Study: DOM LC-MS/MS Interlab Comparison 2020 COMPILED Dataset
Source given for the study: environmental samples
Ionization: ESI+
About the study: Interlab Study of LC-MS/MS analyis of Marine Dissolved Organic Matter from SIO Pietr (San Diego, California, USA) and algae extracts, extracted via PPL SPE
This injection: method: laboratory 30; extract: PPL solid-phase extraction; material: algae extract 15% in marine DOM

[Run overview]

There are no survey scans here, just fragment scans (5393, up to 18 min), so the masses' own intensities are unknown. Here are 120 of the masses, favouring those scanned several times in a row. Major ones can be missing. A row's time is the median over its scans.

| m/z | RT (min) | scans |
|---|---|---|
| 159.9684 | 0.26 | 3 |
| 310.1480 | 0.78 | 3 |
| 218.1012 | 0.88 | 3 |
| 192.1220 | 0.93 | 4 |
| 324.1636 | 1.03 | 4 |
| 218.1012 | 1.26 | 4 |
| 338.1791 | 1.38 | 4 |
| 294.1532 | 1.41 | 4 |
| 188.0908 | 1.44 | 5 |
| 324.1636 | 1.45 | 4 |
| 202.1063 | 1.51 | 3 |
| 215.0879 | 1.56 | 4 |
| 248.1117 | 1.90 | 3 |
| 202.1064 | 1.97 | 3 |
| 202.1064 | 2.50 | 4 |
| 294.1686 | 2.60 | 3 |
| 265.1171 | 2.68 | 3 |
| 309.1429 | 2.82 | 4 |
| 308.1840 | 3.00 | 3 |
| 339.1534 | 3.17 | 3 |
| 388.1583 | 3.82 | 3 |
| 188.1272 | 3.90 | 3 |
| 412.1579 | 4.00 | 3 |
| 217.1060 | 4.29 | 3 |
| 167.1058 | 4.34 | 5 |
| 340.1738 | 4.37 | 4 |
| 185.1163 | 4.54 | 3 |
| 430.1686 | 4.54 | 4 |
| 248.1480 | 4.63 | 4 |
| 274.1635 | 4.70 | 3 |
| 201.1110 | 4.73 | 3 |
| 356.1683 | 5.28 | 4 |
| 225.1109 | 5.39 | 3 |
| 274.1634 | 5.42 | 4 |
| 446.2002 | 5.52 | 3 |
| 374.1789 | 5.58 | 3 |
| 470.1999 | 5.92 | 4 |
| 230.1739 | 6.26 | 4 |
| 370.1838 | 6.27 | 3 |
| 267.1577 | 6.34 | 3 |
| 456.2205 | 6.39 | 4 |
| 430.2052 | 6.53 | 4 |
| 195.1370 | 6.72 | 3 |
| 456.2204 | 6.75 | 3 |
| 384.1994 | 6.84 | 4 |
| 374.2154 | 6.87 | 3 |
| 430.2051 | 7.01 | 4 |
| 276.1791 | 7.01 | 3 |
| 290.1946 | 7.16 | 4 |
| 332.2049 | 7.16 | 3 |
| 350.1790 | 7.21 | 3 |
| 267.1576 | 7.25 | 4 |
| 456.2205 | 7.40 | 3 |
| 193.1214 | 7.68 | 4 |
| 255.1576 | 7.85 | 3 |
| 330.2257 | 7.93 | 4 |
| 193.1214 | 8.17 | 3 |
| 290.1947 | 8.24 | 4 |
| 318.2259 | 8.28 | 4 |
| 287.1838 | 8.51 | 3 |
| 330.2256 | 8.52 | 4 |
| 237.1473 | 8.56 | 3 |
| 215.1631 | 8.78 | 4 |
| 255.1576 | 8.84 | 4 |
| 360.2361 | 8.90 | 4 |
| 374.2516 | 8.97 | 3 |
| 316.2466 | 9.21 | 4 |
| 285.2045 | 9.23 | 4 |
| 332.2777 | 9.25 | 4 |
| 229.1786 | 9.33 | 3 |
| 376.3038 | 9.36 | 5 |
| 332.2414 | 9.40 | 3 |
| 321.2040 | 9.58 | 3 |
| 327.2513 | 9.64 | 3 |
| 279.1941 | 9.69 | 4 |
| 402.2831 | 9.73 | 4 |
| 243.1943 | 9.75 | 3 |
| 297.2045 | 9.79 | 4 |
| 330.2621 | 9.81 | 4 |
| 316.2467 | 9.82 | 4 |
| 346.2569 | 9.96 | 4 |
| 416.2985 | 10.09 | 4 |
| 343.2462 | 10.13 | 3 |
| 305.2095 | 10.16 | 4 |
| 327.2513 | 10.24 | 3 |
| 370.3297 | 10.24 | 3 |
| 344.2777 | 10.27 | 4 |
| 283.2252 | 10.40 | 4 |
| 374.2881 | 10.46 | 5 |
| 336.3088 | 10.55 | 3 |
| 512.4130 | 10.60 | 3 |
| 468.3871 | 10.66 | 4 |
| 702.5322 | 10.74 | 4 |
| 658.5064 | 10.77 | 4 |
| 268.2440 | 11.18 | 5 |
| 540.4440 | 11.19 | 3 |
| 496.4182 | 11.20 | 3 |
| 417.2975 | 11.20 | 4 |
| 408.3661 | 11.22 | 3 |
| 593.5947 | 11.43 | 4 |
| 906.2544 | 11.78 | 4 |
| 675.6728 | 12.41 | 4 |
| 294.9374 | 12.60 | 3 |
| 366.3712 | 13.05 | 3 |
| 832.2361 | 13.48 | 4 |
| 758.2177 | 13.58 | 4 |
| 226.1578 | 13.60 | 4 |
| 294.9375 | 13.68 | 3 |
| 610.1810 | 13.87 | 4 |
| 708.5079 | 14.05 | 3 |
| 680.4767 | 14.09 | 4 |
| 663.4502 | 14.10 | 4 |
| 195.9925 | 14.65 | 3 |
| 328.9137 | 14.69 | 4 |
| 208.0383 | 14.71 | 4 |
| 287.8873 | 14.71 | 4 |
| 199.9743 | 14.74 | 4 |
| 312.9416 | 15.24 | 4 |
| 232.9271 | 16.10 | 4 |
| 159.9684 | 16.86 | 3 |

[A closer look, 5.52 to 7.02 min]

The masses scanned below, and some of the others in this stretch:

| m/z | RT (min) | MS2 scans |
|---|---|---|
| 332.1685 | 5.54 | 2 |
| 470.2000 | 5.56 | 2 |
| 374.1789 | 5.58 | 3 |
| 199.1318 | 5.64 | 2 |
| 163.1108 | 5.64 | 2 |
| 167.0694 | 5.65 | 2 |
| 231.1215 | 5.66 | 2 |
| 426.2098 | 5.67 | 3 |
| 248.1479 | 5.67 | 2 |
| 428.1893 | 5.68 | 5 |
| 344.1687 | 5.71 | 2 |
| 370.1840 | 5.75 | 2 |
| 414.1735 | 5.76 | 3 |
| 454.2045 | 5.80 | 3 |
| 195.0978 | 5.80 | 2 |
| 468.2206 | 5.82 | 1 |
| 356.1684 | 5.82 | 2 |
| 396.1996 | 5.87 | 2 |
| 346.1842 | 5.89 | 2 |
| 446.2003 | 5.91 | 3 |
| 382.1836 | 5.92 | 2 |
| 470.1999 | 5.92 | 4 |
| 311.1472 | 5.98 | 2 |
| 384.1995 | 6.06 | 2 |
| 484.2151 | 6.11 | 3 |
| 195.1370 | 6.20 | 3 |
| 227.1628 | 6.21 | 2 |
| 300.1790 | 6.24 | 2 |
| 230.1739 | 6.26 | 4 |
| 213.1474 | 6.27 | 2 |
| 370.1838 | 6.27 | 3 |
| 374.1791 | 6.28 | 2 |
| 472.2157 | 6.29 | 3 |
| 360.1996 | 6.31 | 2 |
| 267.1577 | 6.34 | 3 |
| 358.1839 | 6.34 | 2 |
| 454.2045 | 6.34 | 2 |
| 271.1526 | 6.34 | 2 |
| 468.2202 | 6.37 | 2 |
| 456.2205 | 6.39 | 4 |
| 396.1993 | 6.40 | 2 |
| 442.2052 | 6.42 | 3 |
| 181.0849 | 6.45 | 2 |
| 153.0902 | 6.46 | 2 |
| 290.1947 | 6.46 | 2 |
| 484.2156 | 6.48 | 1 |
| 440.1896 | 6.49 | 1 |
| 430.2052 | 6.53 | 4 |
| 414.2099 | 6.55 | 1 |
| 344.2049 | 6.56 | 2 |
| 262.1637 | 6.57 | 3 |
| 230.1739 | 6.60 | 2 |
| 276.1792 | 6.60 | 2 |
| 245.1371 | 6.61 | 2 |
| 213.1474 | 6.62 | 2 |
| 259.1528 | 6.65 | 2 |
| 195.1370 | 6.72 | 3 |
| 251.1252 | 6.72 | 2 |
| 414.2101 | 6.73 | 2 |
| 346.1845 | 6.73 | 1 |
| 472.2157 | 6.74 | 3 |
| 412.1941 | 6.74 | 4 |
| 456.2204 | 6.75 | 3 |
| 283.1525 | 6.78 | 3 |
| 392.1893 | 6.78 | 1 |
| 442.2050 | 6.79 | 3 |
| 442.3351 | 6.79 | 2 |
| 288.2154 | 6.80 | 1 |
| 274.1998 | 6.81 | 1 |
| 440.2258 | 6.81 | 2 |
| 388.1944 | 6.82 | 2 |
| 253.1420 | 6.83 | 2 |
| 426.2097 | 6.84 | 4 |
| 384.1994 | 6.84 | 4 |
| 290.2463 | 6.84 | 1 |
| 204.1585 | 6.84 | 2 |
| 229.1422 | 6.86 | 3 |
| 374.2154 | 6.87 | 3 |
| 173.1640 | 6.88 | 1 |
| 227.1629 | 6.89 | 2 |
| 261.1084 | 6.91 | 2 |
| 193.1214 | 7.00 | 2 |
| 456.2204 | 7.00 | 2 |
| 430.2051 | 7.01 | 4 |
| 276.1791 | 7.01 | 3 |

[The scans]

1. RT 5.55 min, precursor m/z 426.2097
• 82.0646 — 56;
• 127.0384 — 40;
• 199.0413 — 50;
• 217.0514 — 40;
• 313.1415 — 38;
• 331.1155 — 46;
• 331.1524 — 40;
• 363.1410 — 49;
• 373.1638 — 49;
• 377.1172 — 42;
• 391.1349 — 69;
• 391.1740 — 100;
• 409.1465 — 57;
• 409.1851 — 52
Composition C21H32NO8+; not identified further.
Annotated peaks: 127.0384 = C6H7O3+ | 313.1415 = C19H21O4+ | 331.1155 = C18H19O6+ | 331.1524 = C19H23O5+ | 363.1410 = C19H23O7+ | 391.1740 = C21H27O7+ (H2O + NH3 lost)

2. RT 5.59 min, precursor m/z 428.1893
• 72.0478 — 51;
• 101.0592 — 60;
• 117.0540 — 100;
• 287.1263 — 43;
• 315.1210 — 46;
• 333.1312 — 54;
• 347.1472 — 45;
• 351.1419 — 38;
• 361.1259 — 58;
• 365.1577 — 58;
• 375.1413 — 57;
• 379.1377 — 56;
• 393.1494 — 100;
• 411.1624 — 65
C20H30NO9+; most likely C20H26O9 as [M+NH4]+. No structure assigned.
Annotated peaks: 101.0592 = C5H9O2+ | 117.0540 = C5H9O3+ | 287.1263 = C17H19O4+ | 315.1210 = C18H19O5+ | 333.1312 = C18H21O6+ | 347.1472 = C19H23O6+ | 351.1419 = C18H23O7+ (C2H7NO2 lost) | 361.1259 = C19H21O7+ | 365.1577 = C19H25O7+ (CH5NO2 lost) | 375.1413 = C20H23O7+ (2 H2O + NH3 lost) | 379.1377 = C19H23O8+ | 411.1624 = C20H27O9+ (NH3 lost)

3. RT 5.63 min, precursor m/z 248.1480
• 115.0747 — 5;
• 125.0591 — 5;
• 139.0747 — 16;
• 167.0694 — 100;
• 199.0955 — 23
C11H22NO5+; most likely C11H18O5 as [M+NH4]+. No structure assigned. Class: Keto acids and derivatives.
Annotated peaks: 115.0747 = C6H11O2+ | 125.0591 = C7H9O2+ | 139.0747 = C8H11O2+ | 167.0694 = C9H11O3+ | 199.0955 = C10H15O4+

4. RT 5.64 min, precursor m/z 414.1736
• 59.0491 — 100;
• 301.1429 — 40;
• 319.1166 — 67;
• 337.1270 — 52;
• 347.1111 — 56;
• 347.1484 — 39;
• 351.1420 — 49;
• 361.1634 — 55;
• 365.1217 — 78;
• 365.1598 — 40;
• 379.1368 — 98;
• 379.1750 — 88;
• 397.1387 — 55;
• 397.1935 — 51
Composition C19H28NO9+; not identified further.
Annotated peaks: 59.0491 = C3H7O+ | 319.1166 = C17H19O6+ | 337.1270 = C17H21O7+ (C2H7NO2 lost) | 347.1111 = C18H19O7+ | 351.1420 = C18H23O7+ (CH5NO2 lost) | 365.1217 = C18H21O8+ | 379.1368 = C19H23O8+ (H2O + NH3 lost)

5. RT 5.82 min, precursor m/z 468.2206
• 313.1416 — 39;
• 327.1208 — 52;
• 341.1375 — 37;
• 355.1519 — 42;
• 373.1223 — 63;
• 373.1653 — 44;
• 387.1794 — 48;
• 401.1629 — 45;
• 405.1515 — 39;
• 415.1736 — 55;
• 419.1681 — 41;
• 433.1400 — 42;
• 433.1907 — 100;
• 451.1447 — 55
C23H34NO9+; most likely C23H30O9 as [M+NH4]+. No structure assigned.

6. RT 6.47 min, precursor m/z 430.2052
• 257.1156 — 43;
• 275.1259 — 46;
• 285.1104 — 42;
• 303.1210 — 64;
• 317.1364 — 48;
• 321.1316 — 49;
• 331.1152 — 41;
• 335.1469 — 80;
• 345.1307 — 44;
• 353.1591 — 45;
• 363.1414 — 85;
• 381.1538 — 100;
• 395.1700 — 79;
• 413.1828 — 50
C20H32NO9+; most likely C20H28O9 as [M+NH4]+. No structure assigned.
Annotated peaks: 285.1104 = C17H17O4+ | 303.1210 = C17H19O5+ | 317.1364 = C18H21O5+ | 321.1316 = C17H21O6+ | 331.1152 = C18H19O6+ | 335.1469 = C18H23O6+ | 345.1307 = C19H21O6+ | 363.1414 = C19H23O7+

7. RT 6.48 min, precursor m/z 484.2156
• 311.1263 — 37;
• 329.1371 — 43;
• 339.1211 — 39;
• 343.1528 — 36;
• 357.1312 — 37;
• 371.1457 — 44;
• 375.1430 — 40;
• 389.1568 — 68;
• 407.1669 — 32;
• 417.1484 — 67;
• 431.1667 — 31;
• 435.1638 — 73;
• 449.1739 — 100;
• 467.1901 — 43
C23H34NO10+; most likely C23H30O10 as [M+NH4]+. No structure assigned.

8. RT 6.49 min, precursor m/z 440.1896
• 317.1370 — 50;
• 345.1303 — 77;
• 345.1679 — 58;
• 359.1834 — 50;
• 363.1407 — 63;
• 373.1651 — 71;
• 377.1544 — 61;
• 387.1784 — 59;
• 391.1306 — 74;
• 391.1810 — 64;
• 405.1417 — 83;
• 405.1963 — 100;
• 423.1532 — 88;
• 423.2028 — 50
Ion formula probably C21H30NO9+. Another ion of the same compound would help confirm this.

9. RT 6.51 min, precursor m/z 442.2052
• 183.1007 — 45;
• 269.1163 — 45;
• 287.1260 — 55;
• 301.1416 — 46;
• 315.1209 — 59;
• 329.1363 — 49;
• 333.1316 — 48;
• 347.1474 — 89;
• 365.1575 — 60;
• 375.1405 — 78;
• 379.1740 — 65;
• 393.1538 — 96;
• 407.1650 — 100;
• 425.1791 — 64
C21H32NO9+; most likely C21H28O9 as [M+NH4]+. No structure assigned.
Annotated peaks: 183.1007 = C10H15O3+ | 301.1416 = C18H21O4+ | 315.1209 = C18H19O5+ | 329.1363 = C19H21O5+ | 333.1316 = C18H21O6+ | 347.1474 = C19H23O6+ | 365.1575 = C19H25O7+ (C2H7NO2 lost) | 379.1740 = C20H27O7+ (CH5NO2 lost) | 425.1791 = C21H29O9+ (NH3 lost)

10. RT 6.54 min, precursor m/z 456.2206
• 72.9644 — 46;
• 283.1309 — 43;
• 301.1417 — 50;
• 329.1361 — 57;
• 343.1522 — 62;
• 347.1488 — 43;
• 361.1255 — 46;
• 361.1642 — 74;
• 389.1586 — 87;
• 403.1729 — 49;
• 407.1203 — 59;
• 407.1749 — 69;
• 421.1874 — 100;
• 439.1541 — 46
C22H34NO9+; most likely C22H30O9 as [M+NH4]+. No structure assigned.

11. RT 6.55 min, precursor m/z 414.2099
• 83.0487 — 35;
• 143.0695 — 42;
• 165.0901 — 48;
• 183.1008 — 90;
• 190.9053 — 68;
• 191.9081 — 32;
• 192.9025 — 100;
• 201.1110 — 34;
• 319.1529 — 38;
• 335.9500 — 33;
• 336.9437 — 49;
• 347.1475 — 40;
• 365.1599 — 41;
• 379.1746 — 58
Ion formula probably C20H32NO8+.
Annotated peaks: 83.0487 = C5H7O+ | 143.0695 = C7H11O3+ | 165.0901 = C10H13O2+ | 183.1008 = C10H15O3+ | 201.1110 = C10H17O4+ | 319.1529 = C18H23O5+ | 347.1475 = C19H23O6+

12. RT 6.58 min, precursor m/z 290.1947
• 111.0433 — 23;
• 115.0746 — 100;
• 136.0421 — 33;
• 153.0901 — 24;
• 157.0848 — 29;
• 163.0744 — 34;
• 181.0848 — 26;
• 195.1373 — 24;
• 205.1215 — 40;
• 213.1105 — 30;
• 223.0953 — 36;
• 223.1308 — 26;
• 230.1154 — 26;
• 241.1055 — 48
C14H28NO5+; most likely C14H24O5 as [M+NH4]+. No structure assigned.
Annotated peaks: 111.0433 = C6H7O2+ | 115.0746 = C6H11O2+ | 153.0901 = C9H13O2+ | 157.0848 = C8H13O3+ | 195.1373 = C12H19O2+ | 205.1215 = C13H17O2+ | 213.1105 = C11H17O4+ | 223.1308 = C13H19O3+

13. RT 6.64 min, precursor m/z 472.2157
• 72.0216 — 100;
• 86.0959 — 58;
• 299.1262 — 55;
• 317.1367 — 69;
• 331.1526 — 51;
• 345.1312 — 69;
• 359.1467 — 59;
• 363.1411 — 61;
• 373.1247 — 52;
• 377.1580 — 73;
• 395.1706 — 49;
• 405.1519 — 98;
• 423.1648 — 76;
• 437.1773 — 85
Composition C22H34NO10+; not identified further.
Annotated peaks: 331.1526 = C19H23O5+ | 345.1312 = C19H21O6+ | 359.1467 = C20H23O6+ | 363.1411 = C19H23O7+ | 377.1580 = C20H25O7+ | 405.1519 = C21H25O8+ | 437.1773 = C22H29O9+ (H2O + NH3 lost)

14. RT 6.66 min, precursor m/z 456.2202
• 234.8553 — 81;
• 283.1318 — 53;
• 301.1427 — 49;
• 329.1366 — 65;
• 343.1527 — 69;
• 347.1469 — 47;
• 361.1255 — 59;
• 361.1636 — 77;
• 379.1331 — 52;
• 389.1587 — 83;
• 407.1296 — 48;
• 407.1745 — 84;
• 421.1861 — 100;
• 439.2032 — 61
C22H34NO9+; most likely C22H30O9 as [M+NH4]+. No structure assigned.

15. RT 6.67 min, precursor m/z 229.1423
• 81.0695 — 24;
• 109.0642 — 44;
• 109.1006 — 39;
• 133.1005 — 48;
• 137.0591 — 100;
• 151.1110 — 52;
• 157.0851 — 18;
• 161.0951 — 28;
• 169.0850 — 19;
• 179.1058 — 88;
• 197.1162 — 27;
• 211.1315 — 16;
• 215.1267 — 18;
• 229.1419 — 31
C12H21O4+; most likely C12H20O4 as [M+H]+. No structure assigned. A better scan would help confirm this.
Annotated peaks: 81.0695 = C6H9+ | 109.0642 = C7H9O+ | 109.1006 = C8H13+ | 133.1005 = C10H13+ | 151.1110 = C10H15O+ (C2H6O3 lost) | 157.0851 = C8H13O3+ (C4H8O lost) | 161.0951 = C11H13O+ | 169.0850 = C9H13O3+ (C3H8O lost) | 179.1058 = C11H15O2+ | 197.1162 = C11H17O3+ (CH4O lost) | 211.1315 = C12H19O3+ (H2O lost) | 215.1267 = C11H19O4+ (CH2 lost) | 229.1419 = C12H21O4+ (precursor)

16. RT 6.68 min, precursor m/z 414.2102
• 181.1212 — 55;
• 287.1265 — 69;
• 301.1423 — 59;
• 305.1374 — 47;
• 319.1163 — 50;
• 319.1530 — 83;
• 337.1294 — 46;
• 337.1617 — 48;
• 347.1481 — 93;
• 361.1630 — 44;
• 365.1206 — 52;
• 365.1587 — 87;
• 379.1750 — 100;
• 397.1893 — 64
C20H32NO8+; most likely C20H28O8 as [M+NH4]+. No structure assigned.

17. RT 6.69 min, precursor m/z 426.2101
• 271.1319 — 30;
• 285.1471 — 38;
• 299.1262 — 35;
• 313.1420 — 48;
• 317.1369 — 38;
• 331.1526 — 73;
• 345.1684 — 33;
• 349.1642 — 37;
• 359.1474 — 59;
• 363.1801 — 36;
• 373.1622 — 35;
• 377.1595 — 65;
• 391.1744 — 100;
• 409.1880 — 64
C21H32NO8+; most likely C21H28O8 as [M+NH4]+. No structure assigned.
Annotated peaks: 285.1471 = C18H21O3+ | 299.1262 = C18H19O4+ | 313.1420 = C19H21O4+ | 317.1369 = C18H21O5+ | 331.1526 = C19H23O5+ | 345.1684 = C20H25O5+ | 359.1474 = C20H23O6+ | 373.1622 = C21H25O6+ (2 H2O + NH3 lost)

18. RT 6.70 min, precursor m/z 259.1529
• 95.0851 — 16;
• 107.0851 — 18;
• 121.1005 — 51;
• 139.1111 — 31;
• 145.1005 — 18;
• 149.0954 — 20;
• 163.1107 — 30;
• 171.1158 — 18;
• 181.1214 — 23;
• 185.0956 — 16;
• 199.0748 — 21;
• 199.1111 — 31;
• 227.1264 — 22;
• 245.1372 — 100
C13H23O5+; most likely C13H22O5 as [M+H]+. No structure assigned.
Annotated peaks: 95.0851 = C7H11+ | 107.0851 = C8H11+ | 121.1005 = C9H13+ | 139.1111 = C9H15O+ | 145.1005 = C11H13+ | 149.0954 = C10H13O+ | 163.1107 = C11H15O+ | 181.1214 = C11H17O2+ (C2H6O3 lost) | 227.1264 = C12H19O4+ (CH4O lost) | 245.1372 = C12H21O5+ (CH2 lost)

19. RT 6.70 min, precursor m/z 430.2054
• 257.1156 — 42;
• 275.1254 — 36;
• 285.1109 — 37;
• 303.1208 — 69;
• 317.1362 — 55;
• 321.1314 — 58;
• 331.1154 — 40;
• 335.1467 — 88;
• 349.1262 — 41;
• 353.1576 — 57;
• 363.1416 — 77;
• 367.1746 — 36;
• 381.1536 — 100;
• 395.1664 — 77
C20H32NO9+; most likely C20H28O9 as [M+NH4]+. No structure assigned.
Annotated peaks: 285.1109 = C17H17O4+ | 303.1208 = C17H19O5+ | 317.1362 = C18H21O5+ | 321.1314 = C17H21O6+ | 331.1154 = C18H19O6+ | 335.1467 = C18H23O6+ | 349.1262 = C18H21O7+ | 353.1576 = C18H25O7+ (C2H7NO2 lost) | 363.1416 = C19H23O7+

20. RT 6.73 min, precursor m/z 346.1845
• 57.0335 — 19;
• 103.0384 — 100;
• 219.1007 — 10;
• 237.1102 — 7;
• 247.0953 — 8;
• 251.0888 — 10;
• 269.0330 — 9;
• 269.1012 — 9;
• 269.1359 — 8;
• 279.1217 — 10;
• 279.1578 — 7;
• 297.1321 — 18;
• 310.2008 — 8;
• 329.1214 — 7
C16H28NO7+; most likely C16H24O7 as [M+NH4]+. No structure assigned.
Annotated peaks: 57.0335 = C3H5O+ | 103.0384 = C4H7O3+ | 219.1007 = C13H15O3+ | 237.1102 = C13H17O4+ | 247.0953 = C14H15O4+ | 269.1012 = C13H17O6+ | 279.1217 = C15H19O5+ | 297.1321 = C15H21O6+

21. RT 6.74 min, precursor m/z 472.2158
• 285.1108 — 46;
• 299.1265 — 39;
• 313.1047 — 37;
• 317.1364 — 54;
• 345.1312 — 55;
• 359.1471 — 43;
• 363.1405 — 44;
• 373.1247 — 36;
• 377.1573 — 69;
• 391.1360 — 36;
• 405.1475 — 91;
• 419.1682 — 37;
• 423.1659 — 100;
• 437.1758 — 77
Composition C22H34NO10+; not identified further.

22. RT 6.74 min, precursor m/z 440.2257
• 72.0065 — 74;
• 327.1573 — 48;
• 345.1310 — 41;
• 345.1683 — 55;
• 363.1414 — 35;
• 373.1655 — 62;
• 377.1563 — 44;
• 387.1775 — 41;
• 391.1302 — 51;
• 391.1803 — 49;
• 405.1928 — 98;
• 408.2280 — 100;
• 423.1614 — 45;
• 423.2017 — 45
C22H34NO8+; most likely C22H30O8 as [M+NH4]+. No structure assigned.

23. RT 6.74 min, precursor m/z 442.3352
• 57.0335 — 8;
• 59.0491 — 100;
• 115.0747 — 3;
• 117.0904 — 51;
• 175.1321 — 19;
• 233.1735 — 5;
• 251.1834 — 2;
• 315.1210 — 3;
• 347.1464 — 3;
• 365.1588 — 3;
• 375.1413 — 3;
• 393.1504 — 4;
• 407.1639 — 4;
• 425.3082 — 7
[M+NH4]+ of C21H44O8, probably PPG (7), CC(O)COC(C)COC(C)COC(C)COC(C)COC(C)COC(C)CO. Class: Organooxygen compounds.
Annotated peaks: 57.0335 = C3H5O+ | 59.0491 = C3H7O+ | 117.0904 = C6H13O2+ | 175.1321 = C9H19O3+ | 233.1735 = C12H25O4+ | 425.3082 = C21H45O8+ (NH3 lost)
Structure candidates for C21H44O8 [M+NH4]+, most likely first: PPG (7), CC(O)COC(C)COC(C)COC(C)COC(C)COC(C)COC(C)CO (0.84) | CC(O)COCC(C)OCC(C)OCC(C)OCC(C)OCC(C)OCC(C)O (0.03) | not listed (0.13)

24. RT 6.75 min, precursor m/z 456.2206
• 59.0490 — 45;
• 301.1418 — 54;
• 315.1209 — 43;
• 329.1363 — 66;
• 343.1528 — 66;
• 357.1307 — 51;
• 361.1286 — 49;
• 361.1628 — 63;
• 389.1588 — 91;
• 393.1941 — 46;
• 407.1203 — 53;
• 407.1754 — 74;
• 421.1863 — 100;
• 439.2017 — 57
C22H34NO9+; most likely C22H30O9 as [M+NH4]+. No structure assigned.

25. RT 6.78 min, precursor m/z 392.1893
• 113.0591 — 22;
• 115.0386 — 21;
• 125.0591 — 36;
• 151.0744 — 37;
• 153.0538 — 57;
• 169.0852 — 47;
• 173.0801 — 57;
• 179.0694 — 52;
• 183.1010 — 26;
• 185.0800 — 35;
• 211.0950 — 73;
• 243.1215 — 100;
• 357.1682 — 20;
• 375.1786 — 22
C17H30NO9+; most likely C17H26O9 as [M+NH4]+. No structure assigned.
Annotated peaks: 113.0591 = C6H9O2+ | 115.0386 = C5H7O3+ | 125.0591 = C7H9O2+ | 151.0744 = C9H11O2+ | 153.0538 = C8H9O3+ | 169.0852 = C9H13O3+ | 173.0801 = C8H13O4+ | 179.0694 = C10H11O3+ | 183.1010 = C10H15O3+ | 185.0800 = C9H13O4+ | 211.0950 = C11H15O4+ | 243.1215 = C12H19O5+

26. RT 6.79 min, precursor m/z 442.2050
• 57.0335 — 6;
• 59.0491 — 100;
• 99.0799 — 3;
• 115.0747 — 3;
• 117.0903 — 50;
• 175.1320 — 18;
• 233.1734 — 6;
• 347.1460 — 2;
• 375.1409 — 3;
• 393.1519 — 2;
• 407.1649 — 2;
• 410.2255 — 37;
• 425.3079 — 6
Ion formula probably C21H32NO9+. Another ion of the same compound would help confirm this.
Annotated peaks: 57.0335 = C3H5O+ | 59.0491 = C3H7O+ | 117.0903 = C6H13O2+ | 175.1320 = C9H19O3+ | 233.1734 = C12H25O4+

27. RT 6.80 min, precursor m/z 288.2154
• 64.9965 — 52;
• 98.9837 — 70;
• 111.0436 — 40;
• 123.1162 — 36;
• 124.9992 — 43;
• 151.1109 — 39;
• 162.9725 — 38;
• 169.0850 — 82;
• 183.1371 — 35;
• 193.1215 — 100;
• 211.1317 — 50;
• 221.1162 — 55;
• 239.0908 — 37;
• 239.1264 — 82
C15H30NO4+; most likely C15H26O4 as [M+NH4]+. No structure assigned.

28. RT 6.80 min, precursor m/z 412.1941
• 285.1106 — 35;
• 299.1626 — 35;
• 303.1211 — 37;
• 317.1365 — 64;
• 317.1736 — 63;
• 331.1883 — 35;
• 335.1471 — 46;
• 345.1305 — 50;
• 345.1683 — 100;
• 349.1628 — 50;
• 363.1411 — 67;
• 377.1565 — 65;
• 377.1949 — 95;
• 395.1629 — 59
C20H30NO8+; most likely C20H26O8 as [M+NH4]+. No structure assigned.
Annotated peaks: 285.1106 = C17H17O4+ | 299.1626 = C19H23O3+ | 303.1211 = C17H19O5+ | 317.1365 = C18H21O5+ | 317.1736 = C19H25O4+ (CH5NO4 lost) | 335.1471 = C18H23O6+ (C2H7NO2 lost) | 345.1305 = C19H21O6+ | 349.1628 = C19H25O6+ (CH5NO2 lost) | 363.1411 = C19H23O7+ | 377.1565 = C20H25O7+ (H2O + NH3 lost)

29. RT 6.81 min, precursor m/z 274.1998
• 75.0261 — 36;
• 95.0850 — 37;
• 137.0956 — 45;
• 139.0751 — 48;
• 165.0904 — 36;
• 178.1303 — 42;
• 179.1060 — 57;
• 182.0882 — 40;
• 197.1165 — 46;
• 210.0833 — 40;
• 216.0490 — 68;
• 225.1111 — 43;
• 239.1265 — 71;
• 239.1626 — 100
C14H28NO4+; most likely C14H24O4 as [M+NH4]+. No structure assigned.

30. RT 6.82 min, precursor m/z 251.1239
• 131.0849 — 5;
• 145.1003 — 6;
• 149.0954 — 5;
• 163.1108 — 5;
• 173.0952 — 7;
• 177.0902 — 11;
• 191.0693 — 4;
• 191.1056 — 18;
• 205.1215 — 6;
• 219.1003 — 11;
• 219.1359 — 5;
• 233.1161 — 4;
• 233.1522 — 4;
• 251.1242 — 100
C12H20NaO4+; most likely C12H20O4 as [M+Na]+. No structure assigned.
Annotated peaks: 131.0849 = C10H11+ | 145.1003 = C11H13+ | 149.0954 = C10H13O+ | 163.1108 = C11H15O+ | 173.0952 = C12H13O+ | 177.0902 = C11H13O2+ | 191.1056 = C12H15O2+ | 251.1242 = C12H20NaO4+ (precursor)

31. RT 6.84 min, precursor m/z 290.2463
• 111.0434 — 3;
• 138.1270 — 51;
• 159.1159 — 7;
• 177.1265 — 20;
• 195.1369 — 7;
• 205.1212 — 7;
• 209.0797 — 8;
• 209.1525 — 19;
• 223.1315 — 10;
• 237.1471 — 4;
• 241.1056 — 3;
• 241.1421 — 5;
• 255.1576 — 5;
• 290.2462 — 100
Composition C19H32NO+; not identified further.
Annotated peaks: 138.1270 = C9H16N+ | 159.1159 = C12H15+ | 177.1265 = C12H17O+ | 290.2462 = C19H32NO+ (precursor)

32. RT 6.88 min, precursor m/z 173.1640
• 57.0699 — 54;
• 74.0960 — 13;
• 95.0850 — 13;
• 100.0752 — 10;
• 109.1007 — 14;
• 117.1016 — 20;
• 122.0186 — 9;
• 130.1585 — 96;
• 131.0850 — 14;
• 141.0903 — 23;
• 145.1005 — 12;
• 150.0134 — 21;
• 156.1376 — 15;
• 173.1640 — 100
C9H21N2O+; most likely C9H20N2O as [M+H]+. No structure assigned. Class: Organic carbonic acids and derivatives.
Annotated peaks: 57.0699 = C4H9+ | 74.0960 = C4H12N+ (C5H9NO lost) | 95.0850 = C7H11+ | 100.0752 = C5H10NO+ (C4H11N lost) | 109.1007 = C8H13+ | 117.1016 = C5H13N2O+ (C4H8 lost) | 130.1585 = C8H20N+ (HNCO lost) | 156.1376 = C9H18NO+ (NH3 lost) | 173.1640 = C9H21N2O+ (precursor)
Structure candidates for C9H20N2O [M+H]+, most likely first: 1,1-dibutylurea, CCCCN(CCCC)C(N)=O (0.10) | not listed (0.90)

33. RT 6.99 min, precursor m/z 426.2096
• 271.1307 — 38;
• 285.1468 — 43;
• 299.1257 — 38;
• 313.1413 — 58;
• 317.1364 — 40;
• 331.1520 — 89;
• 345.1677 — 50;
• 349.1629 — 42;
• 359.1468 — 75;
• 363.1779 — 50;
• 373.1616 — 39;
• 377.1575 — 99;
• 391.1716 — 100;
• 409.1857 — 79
C21H32NO8+; most likely C21H28O8 as [M+NH4]+. No structure assigned.
Annotated peaks: 285.1468 = C18H21O3+ | 299.1257 = C18H19O4+ | 313.1413 = C19H21O4+ | 317.1364 = C18H21O5+ | 331.1520 = C19H23O5+ | 345.1677 = C20H25O5+ | 349.1629 = C19H25O6+ (C2H7NO2 lost) | 359.1468 = C20H23O6+ | 363.1779 = C20H27O6+ (CH5NO2 lost) | 373.1616 = C21H25O6+ (2 H2O + NH3 lost) | 377.1575 = C20H25O7+

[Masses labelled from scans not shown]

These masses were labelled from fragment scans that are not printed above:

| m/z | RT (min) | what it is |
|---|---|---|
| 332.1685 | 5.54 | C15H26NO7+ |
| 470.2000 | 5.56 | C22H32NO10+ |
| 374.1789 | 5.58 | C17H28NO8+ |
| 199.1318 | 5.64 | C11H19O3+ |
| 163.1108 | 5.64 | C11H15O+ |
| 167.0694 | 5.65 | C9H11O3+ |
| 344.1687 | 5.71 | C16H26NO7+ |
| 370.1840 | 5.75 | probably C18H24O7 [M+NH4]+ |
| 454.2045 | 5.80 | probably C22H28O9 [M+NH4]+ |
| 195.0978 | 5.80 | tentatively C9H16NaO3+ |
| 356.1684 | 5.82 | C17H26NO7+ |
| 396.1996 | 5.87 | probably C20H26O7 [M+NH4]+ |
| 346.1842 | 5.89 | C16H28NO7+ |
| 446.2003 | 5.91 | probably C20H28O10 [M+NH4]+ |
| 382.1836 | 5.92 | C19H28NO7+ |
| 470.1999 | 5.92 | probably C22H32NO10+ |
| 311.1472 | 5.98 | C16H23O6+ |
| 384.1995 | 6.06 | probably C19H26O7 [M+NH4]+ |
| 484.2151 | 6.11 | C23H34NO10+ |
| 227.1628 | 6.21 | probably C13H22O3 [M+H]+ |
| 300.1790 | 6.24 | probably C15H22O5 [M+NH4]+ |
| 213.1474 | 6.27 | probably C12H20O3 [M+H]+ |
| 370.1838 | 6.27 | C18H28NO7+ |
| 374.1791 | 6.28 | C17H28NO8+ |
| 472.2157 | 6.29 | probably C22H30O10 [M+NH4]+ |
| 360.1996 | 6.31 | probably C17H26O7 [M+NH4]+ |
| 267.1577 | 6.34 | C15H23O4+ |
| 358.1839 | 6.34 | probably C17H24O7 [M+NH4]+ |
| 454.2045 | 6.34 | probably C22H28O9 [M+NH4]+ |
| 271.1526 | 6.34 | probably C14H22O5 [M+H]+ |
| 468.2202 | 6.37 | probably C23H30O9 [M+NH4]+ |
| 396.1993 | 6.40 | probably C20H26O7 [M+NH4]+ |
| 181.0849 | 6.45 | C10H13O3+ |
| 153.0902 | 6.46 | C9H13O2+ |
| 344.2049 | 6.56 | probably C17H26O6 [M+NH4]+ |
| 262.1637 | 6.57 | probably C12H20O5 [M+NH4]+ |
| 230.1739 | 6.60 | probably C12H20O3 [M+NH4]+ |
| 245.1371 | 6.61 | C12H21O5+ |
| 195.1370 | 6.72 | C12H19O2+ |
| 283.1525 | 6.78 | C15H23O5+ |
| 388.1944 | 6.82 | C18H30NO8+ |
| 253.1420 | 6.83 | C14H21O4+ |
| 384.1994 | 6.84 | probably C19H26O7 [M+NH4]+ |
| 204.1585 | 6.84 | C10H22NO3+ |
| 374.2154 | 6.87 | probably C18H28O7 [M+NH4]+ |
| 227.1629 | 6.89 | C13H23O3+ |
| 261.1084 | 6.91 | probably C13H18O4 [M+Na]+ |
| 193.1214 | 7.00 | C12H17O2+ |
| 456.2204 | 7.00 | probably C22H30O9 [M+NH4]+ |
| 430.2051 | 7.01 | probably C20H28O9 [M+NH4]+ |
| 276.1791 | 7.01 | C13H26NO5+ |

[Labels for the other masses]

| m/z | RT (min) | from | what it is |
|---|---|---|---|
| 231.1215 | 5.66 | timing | probably [M+H]+ of the molecule that gives 248.1479 (C11H18O5) |
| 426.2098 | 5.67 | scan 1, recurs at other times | C21H32NO8+ (perhaps background, or a peak's tail) |
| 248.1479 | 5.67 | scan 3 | probably C11H18O5 [M+NH4]+ |
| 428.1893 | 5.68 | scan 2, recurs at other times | probably C20H26O9 [M+NH4]+ (perhaps background, or a peak's tail) |
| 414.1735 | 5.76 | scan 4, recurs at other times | C19H28NO9+ (perhaps background, or a peak's tail) |
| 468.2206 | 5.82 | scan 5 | probably C23H30O9 [M+NH4]+ |
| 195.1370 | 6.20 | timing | probably [M+H-H2O]+ of the molecule that gives 213.1474 (C12H20O3) |
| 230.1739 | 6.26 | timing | probably [M+NH4]+ of the molecule that gives 213.1474 (C12H20O3) |
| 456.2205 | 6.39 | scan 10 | probably C22H30O9 [M+NH4]+ |
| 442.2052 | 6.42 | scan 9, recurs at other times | probably C21H28O9 [M+NH4]+ (perhaps background, or a peak's tail) |
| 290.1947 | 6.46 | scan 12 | probably C14H24O5 [M+NH4]+ |
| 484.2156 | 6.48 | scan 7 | probably C23H30O10 [M+NH4]+ |
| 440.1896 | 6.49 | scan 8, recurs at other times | tentatively C21H30NO9+ (perhaps background, or a peak's tail) |
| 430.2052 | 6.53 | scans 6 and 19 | probably C20H28O9 [M+NH4]+ |
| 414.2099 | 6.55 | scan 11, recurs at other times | tentatively C20H32NO8+ (perhaps background, or a peak's tail) |
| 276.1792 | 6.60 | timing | probably [M+NH4]+ of the molecule that gives 259.1528 (C13H22O5) |
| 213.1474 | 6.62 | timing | probably [M+H]+ of the molecule that gives 230.1739 (C12H20O3) |
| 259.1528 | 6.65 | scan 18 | probably C13H22O5 [M+H]+ |
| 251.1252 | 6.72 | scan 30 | probably C12H20O4 [M+Na]+ |
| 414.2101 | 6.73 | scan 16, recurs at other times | probably C20H28O8 [M+NH4]+ (perhaps background, or a peak's tail) |
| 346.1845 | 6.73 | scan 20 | probably C16H24O7 [M+NH4]+ |
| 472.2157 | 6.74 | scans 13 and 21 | C22H34NO10+ |
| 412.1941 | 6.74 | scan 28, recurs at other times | probably C20H26O8 [M+NH4]+ (perhaps background, or a peak's tail) |
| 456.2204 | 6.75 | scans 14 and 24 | probably C22H30O9 [M+NH4]+ |
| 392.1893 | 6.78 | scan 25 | probably C17H26O9 [M+NH4]+ |
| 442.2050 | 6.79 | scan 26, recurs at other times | tentatively C21H32NO9+ (perhaps background, or a peak's tail) |
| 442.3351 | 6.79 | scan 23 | likely PPG (7), C21H44O8 [M+NH4]+, usually a lab contaminant |
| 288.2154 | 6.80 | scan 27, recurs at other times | probably C15H26O4 [M+NH4]+ (perhaps background, or a peak's tail) |
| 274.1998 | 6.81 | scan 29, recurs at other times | probably C14H24O4 [M+NH4]+ (perhaps background, or a peak's tail) |
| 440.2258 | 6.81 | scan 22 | probably C22H30O8 [M+NH4]+ |
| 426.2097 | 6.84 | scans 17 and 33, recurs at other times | probably C21H28O8 [M+NH4]+ (perhaps background, or a peak's tail) |
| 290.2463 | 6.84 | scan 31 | C19H32NO+ |
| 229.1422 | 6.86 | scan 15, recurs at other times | probably C12H20O4 [M+H]+ (perhaps background, or a peak's tail) |
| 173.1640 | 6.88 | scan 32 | probably C9H20N2O [M+H]+ |

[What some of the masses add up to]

- At 5.67 min, 2 masses probably come from one molecule, C11H18O5: 248.1479 [M+NH4]+ and 231.1215 [M+H]+.
- At 6.27 min, 3 masses probably come from one molecule, C12H20O3: 213.1474 [M+H]+, 230.1739 [M+NH4]+ and 195.1370 [M+H-H2O]+.
- At 6.60 min, 2 masses probably come from one molecule, C12H20O3: 230.1739 [M+NH4]+ and 213.1474 [M+H]+.
- At 6.65 min, 2 masses probably come from one molecule, C13H22O5: 259.1528 [M+H]+ and 276.1792 [M+NH4]+.